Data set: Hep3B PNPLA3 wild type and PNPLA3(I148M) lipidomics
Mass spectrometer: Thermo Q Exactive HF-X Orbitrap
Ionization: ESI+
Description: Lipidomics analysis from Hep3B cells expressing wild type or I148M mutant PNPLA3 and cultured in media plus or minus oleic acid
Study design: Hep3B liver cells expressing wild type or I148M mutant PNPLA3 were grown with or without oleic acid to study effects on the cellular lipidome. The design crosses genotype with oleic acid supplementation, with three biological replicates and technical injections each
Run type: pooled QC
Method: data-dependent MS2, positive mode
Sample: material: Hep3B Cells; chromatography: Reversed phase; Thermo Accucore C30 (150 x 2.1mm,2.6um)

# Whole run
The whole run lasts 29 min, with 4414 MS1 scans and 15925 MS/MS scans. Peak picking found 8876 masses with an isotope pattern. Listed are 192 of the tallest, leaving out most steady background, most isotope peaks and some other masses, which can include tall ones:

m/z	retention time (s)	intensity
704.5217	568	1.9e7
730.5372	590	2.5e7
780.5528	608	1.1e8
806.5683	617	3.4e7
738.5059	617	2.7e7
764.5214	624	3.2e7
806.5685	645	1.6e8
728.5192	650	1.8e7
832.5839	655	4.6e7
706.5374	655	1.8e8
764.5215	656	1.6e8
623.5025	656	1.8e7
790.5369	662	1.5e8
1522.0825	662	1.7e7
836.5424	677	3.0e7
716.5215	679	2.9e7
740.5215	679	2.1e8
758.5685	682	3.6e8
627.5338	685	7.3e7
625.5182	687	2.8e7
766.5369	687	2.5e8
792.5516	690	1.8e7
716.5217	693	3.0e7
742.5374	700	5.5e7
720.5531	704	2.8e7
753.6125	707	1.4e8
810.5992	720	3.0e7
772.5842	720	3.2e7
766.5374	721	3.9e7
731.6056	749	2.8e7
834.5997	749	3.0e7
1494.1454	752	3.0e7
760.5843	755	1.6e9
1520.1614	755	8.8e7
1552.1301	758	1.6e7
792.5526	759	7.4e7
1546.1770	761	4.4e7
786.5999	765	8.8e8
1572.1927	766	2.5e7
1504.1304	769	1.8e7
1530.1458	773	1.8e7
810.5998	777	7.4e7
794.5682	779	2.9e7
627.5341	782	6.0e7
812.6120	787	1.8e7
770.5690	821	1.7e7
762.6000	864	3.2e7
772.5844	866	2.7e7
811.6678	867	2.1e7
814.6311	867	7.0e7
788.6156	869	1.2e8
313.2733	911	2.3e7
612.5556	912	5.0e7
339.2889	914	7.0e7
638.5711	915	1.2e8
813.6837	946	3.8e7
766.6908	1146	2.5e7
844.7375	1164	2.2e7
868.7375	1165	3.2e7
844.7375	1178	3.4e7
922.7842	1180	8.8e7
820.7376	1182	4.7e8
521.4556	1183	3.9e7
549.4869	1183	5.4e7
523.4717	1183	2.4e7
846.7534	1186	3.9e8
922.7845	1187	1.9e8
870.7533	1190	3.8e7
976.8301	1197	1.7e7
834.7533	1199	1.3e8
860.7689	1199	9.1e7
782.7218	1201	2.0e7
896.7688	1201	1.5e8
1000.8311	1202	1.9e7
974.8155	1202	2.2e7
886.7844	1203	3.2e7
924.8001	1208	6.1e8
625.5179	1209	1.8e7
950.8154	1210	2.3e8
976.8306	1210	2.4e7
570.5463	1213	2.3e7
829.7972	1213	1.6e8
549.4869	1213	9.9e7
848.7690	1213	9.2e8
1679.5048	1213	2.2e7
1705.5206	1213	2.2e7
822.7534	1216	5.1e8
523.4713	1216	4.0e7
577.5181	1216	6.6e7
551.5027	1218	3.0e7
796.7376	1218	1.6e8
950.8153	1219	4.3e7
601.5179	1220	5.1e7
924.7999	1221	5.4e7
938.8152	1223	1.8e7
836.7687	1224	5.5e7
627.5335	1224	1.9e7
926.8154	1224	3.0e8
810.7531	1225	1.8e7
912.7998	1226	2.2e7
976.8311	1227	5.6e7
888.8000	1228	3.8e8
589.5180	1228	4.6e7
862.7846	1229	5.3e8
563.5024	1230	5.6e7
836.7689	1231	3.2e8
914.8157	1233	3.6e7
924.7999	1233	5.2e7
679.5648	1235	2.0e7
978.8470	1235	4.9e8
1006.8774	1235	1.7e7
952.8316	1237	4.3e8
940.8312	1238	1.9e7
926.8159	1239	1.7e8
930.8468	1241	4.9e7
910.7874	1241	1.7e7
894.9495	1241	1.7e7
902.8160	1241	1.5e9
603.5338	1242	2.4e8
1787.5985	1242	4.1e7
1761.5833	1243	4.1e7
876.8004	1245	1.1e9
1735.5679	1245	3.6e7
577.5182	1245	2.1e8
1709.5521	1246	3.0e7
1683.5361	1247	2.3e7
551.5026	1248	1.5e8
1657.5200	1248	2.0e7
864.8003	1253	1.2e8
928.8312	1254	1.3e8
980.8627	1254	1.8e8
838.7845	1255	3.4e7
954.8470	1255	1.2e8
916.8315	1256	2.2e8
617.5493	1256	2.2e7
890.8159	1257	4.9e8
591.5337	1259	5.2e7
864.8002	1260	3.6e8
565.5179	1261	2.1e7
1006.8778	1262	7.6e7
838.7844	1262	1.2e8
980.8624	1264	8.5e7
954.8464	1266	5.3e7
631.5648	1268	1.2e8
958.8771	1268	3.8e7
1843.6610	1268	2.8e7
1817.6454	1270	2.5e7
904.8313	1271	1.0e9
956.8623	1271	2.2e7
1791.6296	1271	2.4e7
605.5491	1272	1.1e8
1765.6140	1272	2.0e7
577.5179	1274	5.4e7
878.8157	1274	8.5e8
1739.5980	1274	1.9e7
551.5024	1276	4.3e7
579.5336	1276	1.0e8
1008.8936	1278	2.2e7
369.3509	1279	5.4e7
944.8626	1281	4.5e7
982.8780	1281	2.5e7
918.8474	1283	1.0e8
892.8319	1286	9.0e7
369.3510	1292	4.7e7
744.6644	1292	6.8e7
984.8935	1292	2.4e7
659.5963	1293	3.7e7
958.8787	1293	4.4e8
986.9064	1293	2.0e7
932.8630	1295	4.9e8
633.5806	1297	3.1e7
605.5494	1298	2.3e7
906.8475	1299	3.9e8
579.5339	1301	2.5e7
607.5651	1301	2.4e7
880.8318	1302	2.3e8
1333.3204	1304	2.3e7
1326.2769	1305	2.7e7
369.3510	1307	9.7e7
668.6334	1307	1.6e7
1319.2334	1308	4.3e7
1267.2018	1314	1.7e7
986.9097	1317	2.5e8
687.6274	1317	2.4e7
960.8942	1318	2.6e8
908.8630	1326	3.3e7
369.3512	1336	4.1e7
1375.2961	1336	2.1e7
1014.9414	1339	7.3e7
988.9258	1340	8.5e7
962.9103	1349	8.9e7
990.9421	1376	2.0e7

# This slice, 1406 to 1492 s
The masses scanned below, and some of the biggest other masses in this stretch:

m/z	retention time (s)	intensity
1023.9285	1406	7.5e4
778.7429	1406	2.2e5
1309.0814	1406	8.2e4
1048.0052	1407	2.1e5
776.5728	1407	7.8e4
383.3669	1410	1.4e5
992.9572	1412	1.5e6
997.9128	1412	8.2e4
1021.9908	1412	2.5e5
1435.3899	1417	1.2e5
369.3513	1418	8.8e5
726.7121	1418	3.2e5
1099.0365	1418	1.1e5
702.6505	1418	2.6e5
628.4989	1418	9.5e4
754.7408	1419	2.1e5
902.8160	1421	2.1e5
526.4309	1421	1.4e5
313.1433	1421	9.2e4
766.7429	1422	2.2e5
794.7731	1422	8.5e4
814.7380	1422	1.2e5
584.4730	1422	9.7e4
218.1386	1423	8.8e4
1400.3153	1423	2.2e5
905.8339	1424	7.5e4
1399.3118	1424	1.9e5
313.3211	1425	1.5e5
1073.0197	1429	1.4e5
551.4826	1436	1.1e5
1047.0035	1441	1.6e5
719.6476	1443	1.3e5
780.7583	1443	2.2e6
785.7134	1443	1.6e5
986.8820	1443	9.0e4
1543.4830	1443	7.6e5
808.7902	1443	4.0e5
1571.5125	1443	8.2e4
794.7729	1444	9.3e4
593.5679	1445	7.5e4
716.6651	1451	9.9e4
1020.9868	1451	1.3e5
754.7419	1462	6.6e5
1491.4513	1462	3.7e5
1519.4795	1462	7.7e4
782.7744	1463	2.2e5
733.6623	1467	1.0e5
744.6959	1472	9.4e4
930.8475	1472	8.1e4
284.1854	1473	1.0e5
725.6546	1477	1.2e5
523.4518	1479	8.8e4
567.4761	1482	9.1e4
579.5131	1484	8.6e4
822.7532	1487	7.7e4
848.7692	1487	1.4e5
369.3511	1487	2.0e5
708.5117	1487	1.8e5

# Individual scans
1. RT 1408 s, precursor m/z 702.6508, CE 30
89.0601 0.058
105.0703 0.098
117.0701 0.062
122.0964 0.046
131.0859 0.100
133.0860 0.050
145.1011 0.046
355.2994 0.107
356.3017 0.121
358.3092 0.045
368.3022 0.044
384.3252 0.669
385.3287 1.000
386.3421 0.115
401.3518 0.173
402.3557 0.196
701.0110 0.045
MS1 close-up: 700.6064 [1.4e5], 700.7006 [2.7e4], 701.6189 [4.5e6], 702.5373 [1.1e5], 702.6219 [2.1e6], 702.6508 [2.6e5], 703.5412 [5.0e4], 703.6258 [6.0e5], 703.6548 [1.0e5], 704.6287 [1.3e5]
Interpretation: No annotation. The spectrum may be mixed.

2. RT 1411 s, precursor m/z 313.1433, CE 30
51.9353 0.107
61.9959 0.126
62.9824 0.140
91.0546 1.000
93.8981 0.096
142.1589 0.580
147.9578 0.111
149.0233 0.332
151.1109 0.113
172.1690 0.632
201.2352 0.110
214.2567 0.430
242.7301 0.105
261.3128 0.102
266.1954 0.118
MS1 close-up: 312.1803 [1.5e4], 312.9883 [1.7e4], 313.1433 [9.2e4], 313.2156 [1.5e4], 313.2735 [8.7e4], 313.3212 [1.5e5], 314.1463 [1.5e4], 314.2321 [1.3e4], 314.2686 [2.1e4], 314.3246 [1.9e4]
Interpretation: Unknown. The spectrum may be mixed.

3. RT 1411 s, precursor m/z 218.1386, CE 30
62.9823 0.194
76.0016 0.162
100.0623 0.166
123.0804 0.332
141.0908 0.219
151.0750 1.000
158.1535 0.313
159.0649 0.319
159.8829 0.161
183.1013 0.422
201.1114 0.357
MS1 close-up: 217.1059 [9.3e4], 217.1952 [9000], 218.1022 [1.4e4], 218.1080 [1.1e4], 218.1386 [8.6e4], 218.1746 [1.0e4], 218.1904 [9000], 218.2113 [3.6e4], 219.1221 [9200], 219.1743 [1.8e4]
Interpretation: Composition C10H20NO4+; not identified further. (p = 0.99).
Peaks: m/z 183.1013 C10H15O3+ loss of H2O + NH3 | m/z 159.0649 C7H11O4+ loss of C3H9N | m/z 151.0750 C9H11O2+ | m/z 141.0908 C8H13O2+ loss of C2H7NO2 | m/z 123.0804 C8H11O+

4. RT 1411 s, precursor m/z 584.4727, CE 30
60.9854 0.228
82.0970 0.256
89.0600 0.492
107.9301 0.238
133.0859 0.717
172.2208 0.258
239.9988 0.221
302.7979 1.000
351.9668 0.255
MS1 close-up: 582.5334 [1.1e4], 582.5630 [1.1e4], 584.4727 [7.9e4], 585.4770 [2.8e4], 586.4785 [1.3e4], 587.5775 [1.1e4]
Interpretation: Ion formula probably C30H66NO9+. Some main peaks are unassigned, so the spectrum may be mixed.

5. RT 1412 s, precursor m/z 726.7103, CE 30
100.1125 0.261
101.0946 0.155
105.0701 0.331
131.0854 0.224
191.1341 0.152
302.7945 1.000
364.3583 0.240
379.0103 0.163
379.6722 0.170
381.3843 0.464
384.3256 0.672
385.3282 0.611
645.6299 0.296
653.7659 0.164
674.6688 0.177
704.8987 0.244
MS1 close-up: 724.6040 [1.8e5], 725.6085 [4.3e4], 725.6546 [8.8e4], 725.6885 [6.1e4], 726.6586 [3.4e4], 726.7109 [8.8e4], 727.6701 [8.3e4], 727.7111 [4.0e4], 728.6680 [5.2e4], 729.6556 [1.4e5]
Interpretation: No confident match or formula.

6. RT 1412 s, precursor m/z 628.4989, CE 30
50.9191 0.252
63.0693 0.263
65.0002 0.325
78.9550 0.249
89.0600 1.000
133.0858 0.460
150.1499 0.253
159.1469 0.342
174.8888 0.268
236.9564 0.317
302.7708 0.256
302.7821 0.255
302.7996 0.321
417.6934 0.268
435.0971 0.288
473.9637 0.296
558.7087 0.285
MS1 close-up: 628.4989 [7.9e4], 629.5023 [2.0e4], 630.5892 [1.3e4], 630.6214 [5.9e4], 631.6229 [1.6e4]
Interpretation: No confident match or formula.

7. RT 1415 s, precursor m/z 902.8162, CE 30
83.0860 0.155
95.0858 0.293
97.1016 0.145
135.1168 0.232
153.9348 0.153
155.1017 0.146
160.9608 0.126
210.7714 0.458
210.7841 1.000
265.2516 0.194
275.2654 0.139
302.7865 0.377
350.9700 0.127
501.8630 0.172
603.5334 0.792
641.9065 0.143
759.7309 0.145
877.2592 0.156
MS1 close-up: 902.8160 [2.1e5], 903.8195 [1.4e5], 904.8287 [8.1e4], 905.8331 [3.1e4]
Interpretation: Level 3: TG 54:3 | C57H104O6 | [M+NH4]+.
Peaks: m/z 135.1168 C10H15+ | m/z 97.1016 C7H13+ | m/z 95.0858 C7H11+ | m/z 83.0860 C6H11+

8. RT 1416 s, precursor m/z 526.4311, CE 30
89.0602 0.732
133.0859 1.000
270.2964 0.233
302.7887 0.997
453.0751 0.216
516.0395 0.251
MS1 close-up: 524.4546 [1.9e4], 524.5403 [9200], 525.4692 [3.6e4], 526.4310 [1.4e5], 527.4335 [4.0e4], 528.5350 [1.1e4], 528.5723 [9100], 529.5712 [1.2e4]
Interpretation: Unassigned.

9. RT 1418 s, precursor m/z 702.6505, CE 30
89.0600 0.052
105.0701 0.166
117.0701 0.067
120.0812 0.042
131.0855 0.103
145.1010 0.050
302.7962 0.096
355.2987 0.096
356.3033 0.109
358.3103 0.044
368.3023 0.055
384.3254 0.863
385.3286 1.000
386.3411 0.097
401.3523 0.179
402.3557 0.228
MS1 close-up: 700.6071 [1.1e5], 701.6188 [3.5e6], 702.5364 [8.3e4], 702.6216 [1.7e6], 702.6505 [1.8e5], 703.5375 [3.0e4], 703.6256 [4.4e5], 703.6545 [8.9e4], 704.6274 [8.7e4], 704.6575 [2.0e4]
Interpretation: Unassigned. The spectrum may be mixed.

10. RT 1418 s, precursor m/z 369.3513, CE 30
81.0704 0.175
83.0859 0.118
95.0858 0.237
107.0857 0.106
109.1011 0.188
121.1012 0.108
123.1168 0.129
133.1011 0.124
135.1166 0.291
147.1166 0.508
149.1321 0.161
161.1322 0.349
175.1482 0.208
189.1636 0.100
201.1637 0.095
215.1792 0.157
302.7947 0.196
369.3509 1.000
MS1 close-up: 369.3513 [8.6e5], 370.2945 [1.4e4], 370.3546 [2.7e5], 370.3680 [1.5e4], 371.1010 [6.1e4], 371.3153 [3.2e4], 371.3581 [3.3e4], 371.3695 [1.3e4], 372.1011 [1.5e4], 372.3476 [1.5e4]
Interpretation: [M+H-2H2O]+ of C27H48O2; a weak lead is 5-beta-cholestan-3-beta,6-beta-diol, CC(C)CCCC(C)C1CCC2C3CC(O)C4CC(O)CCC4(C)C3CCC12C or something close to it. (p = 0.67). Class: Steroids and steroid derivatives.
Peaks: m/z 369.3509 precursor | m/z 215.1792 C16H23+ | m/z 201.1637 C15H21+ | m/z 189.1636 C14H21+ | m/z 175.1482 C13H19+ | m/z 161.1322 C12H17+ | m/z 149.1321 C11H17+ | m/z 147.1166 C11H15+ | m/z 135.1166 C10H15+ | m/z 133.1011 C10H13+ | m/z 123.1168 C9H15+ | m/z 121.1012 C9H13+ | m/z 109.1011 C8H13+ | m/z 107.0857 C8H11+ | m/z 95.0858 C7H11+ | m/z 83.0859 C6H11+ | m/z 81.0704 C6H9+

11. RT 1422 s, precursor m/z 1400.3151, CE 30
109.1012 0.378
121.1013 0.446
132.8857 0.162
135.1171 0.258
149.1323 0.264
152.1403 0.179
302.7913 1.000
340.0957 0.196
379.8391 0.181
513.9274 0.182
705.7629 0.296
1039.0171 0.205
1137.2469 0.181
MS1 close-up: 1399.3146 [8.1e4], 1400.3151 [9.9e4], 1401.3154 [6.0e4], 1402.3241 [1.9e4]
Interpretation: No confident match or formula.

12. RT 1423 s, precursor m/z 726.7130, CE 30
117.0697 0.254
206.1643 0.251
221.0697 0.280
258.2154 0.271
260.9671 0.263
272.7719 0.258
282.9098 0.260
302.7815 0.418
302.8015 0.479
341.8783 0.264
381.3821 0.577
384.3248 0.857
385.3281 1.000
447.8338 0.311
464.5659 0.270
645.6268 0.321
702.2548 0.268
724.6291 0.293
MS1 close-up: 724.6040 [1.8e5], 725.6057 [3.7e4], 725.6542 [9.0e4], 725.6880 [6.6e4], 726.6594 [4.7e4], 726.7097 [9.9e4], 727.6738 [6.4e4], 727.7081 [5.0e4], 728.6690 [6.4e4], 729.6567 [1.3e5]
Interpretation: Not annotated.

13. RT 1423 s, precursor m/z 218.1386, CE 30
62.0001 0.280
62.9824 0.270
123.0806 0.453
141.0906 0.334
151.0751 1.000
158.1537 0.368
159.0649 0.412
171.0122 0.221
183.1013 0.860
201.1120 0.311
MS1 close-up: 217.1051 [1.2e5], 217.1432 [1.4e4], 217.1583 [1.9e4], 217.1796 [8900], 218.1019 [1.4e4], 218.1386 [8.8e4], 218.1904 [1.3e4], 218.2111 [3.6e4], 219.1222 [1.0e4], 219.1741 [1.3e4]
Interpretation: Composition C10H20NO4+; not identified further. (p = 0.99).
Peaks: m/z 201.1120 C10H17O4+ loss of NH3 | m/z 183.1013 C10H15O3+ loss of H2O + NH3 | m/z 159.0649 C7H11O4+ loss of C3H9N | m/z 151.0751 C9H11O2+ | m/z 141.0906 C8H13O2+ loss of C2H7NO2 | m/z 123.0806 C8H11O+

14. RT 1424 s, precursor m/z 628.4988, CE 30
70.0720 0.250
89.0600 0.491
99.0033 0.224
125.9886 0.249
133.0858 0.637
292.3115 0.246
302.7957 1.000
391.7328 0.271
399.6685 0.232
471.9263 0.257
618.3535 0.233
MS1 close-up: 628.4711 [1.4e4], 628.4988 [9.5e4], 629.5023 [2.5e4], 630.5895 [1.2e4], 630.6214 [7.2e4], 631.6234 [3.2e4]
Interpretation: Ion formula probably C32H70NO10+. Some main peaks are unassigned, so the spectrum may be mixed.

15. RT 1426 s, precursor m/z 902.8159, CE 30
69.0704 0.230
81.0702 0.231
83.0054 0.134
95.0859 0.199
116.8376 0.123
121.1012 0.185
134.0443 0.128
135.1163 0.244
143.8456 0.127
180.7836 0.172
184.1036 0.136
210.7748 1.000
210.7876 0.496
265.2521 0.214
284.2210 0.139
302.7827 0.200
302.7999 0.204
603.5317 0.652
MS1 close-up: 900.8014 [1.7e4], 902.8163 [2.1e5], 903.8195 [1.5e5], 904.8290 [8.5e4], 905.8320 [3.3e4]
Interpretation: Ion formula probably C57H108NO6+. Some main peaks are unassigned, so the spectrum may be mixed.

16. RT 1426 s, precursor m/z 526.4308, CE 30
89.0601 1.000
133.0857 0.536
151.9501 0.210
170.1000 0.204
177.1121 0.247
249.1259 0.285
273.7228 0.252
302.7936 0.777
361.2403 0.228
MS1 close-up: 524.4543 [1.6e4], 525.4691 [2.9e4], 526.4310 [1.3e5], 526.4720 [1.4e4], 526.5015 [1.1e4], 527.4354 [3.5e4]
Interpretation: Ion formula probably C27H60NO8+. The call may need more than this one scan.

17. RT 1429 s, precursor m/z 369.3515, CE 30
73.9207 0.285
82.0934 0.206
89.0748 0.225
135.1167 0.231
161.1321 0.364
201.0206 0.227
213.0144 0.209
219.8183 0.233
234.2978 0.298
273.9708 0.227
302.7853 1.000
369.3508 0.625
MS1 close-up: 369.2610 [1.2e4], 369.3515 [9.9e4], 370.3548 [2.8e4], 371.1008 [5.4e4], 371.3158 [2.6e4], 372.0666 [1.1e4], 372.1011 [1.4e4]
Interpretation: Composition C27H45+; not identified further. A better scan would help confirm this. Some main peaks are unassigned, so the spectrum may be mixed.

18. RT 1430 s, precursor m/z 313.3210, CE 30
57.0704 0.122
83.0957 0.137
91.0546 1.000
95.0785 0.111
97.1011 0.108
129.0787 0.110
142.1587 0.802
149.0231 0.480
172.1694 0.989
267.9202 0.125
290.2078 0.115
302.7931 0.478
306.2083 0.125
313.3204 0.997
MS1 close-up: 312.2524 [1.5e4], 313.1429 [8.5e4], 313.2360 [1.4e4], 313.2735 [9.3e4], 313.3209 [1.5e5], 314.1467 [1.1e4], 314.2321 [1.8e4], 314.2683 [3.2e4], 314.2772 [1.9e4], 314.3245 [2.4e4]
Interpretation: Ion formula probably C19H41N2O+. (p = 0.62) The spectrum may be mixed.
Peaks: m/z 313.3204 precursor | m/z 172.1694 C10H22NO+ | m/z 142.1587 C9H20N+ | m/z 97.1011 C7H13+ | m/z 91.0546 C7H7+ | m/z 57.0704 C4H9+

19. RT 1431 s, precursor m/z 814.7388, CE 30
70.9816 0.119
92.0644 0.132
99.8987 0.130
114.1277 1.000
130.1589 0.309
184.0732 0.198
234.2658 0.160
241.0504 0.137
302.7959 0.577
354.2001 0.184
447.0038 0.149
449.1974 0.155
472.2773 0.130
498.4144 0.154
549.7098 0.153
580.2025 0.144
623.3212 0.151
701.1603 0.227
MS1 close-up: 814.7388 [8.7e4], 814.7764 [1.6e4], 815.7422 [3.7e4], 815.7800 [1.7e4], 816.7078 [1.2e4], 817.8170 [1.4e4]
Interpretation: Not annotated.

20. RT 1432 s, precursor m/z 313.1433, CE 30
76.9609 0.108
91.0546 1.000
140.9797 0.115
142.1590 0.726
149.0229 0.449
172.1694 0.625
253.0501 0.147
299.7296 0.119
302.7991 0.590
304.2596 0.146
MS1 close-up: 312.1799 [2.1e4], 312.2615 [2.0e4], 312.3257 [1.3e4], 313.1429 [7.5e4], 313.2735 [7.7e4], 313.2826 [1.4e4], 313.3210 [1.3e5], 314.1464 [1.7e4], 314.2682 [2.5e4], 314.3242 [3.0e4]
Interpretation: [M+H]+ of C19H20O4; a weak lead is Benzyl butyl phthalate, CCCCOC(=O)c1ccccc1C(=O)OCc1ccccc1 or something close to it. Some main peaks are unassigned, so the spectrum may be mixed. The spectrum may be mixed.

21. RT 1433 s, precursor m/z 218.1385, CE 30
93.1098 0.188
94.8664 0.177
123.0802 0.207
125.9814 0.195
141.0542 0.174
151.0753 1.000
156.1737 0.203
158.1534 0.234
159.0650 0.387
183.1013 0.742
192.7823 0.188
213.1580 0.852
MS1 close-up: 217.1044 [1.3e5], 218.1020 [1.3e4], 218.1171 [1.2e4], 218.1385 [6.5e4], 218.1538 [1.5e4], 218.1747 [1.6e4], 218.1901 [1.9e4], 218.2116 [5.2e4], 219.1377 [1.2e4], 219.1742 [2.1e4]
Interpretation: Ion formula probably C10H20NO4+. (p = 0.68) The spectrum may be mixed.
Peaks: m/z 183.1013 C10H15O3+ loss of H2O + NH3 | m/z 159.0650 C7H11O4+ loss of C3H9N | m/z 151.0753 C9H11O2+ | m/z 141.0542 C7H9O3+ | m/z 123.0802 C8H11O+

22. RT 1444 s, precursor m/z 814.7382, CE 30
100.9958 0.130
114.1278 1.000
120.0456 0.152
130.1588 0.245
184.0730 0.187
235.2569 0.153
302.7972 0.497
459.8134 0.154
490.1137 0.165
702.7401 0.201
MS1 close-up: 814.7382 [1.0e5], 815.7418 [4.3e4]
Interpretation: No confident match or formula.

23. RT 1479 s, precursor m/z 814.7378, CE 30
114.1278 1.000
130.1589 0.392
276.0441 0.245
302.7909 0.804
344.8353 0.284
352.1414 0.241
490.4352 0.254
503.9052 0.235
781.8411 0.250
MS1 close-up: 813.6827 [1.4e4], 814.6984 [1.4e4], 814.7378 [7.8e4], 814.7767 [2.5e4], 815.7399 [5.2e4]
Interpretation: Not annotated.

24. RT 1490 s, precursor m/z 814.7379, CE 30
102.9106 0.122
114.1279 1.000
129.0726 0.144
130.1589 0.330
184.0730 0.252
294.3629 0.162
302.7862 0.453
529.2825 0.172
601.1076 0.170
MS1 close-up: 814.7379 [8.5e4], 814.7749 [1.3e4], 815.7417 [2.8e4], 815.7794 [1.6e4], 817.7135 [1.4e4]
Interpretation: Not annotated.

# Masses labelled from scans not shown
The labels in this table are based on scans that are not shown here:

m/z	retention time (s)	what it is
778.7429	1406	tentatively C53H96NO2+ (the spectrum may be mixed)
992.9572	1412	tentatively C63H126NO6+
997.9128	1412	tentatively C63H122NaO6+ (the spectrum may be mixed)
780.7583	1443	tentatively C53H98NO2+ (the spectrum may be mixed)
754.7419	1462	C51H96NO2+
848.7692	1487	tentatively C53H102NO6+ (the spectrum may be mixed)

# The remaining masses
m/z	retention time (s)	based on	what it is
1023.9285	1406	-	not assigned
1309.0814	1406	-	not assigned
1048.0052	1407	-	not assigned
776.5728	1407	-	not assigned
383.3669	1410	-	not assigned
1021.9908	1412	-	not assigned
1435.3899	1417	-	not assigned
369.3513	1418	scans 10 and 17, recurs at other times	tentatively 5-beta-cholestan-3-beta,6-beta-diol or an isomer, C27H48O2 [M+H-2H2O]+ (perhaps background, or a peak's tail)
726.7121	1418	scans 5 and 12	not assigned
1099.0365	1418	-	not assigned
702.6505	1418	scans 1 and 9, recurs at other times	not assigned (perhaps background, or a peak's tail)
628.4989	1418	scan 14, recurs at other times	tentatively C32H70NO10+ (the spectrum may be mixed) (perhaps background, or a peak's tail)
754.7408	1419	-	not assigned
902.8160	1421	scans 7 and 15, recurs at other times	TG 54:3, C57H104O6 [M+NH4]+ (perhaps background, or a peak's tail)
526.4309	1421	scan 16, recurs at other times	tentatively C27H60NO8+ (perhaps background, or a peak's tail)
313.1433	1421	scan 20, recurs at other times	tentatively Benzyl butyl phthalate or an isomer, C19H20O4 [M+H]+ (the spectrum may be mixed), usually a lab contaminant (perhaps background, or a peak's tail)
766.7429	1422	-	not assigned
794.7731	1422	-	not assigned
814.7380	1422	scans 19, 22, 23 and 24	not assigned
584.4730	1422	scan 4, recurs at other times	tentatively C30H66NO9+ (the spectrum may be mixed) (perhaps background, or a peak's tail)
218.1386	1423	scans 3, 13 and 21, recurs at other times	C10H20NO4+ (perhaps background, or a peak's tail)
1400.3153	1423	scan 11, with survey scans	probably an isotope peak of 1399.3118
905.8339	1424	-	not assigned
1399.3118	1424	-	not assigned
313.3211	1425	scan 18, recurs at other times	tentatively C19H41N2O+ (the spectrum may be mixed) (perhaps background, or a peak's tail)
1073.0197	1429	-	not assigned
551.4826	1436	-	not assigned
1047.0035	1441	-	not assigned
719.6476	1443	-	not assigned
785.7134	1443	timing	probably [M+Na]+ of the molecule that gives 780.7583 (tentatively C53H94O2)
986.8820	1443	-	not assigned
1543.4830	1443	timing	probably [2M+NH4]+ of the molecule that gives 780.7583 (tentatively C53H94O2)
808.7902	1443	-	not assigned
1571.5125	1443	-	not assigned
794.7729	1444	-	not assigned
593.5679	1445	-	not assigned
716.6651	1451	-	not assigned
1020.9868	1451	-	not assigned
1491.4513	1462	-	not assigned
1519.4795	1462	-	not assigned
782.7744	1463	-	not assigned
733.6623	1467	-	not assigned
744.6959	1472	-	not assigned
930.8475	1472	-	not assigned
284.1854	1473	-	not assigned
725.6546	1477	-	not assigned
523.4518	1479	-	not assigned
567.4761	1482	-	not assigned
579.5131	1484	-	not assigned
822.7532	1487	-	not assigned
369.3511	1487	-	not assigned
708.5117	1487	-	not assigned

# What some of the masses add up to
- At 1443 s, 3 masses probably come from one molecule, C53H94O2: 780.7583 [M+NH4]+, 785.7134 [M+Na]+ and 1543.4830 [2M+NH4]+.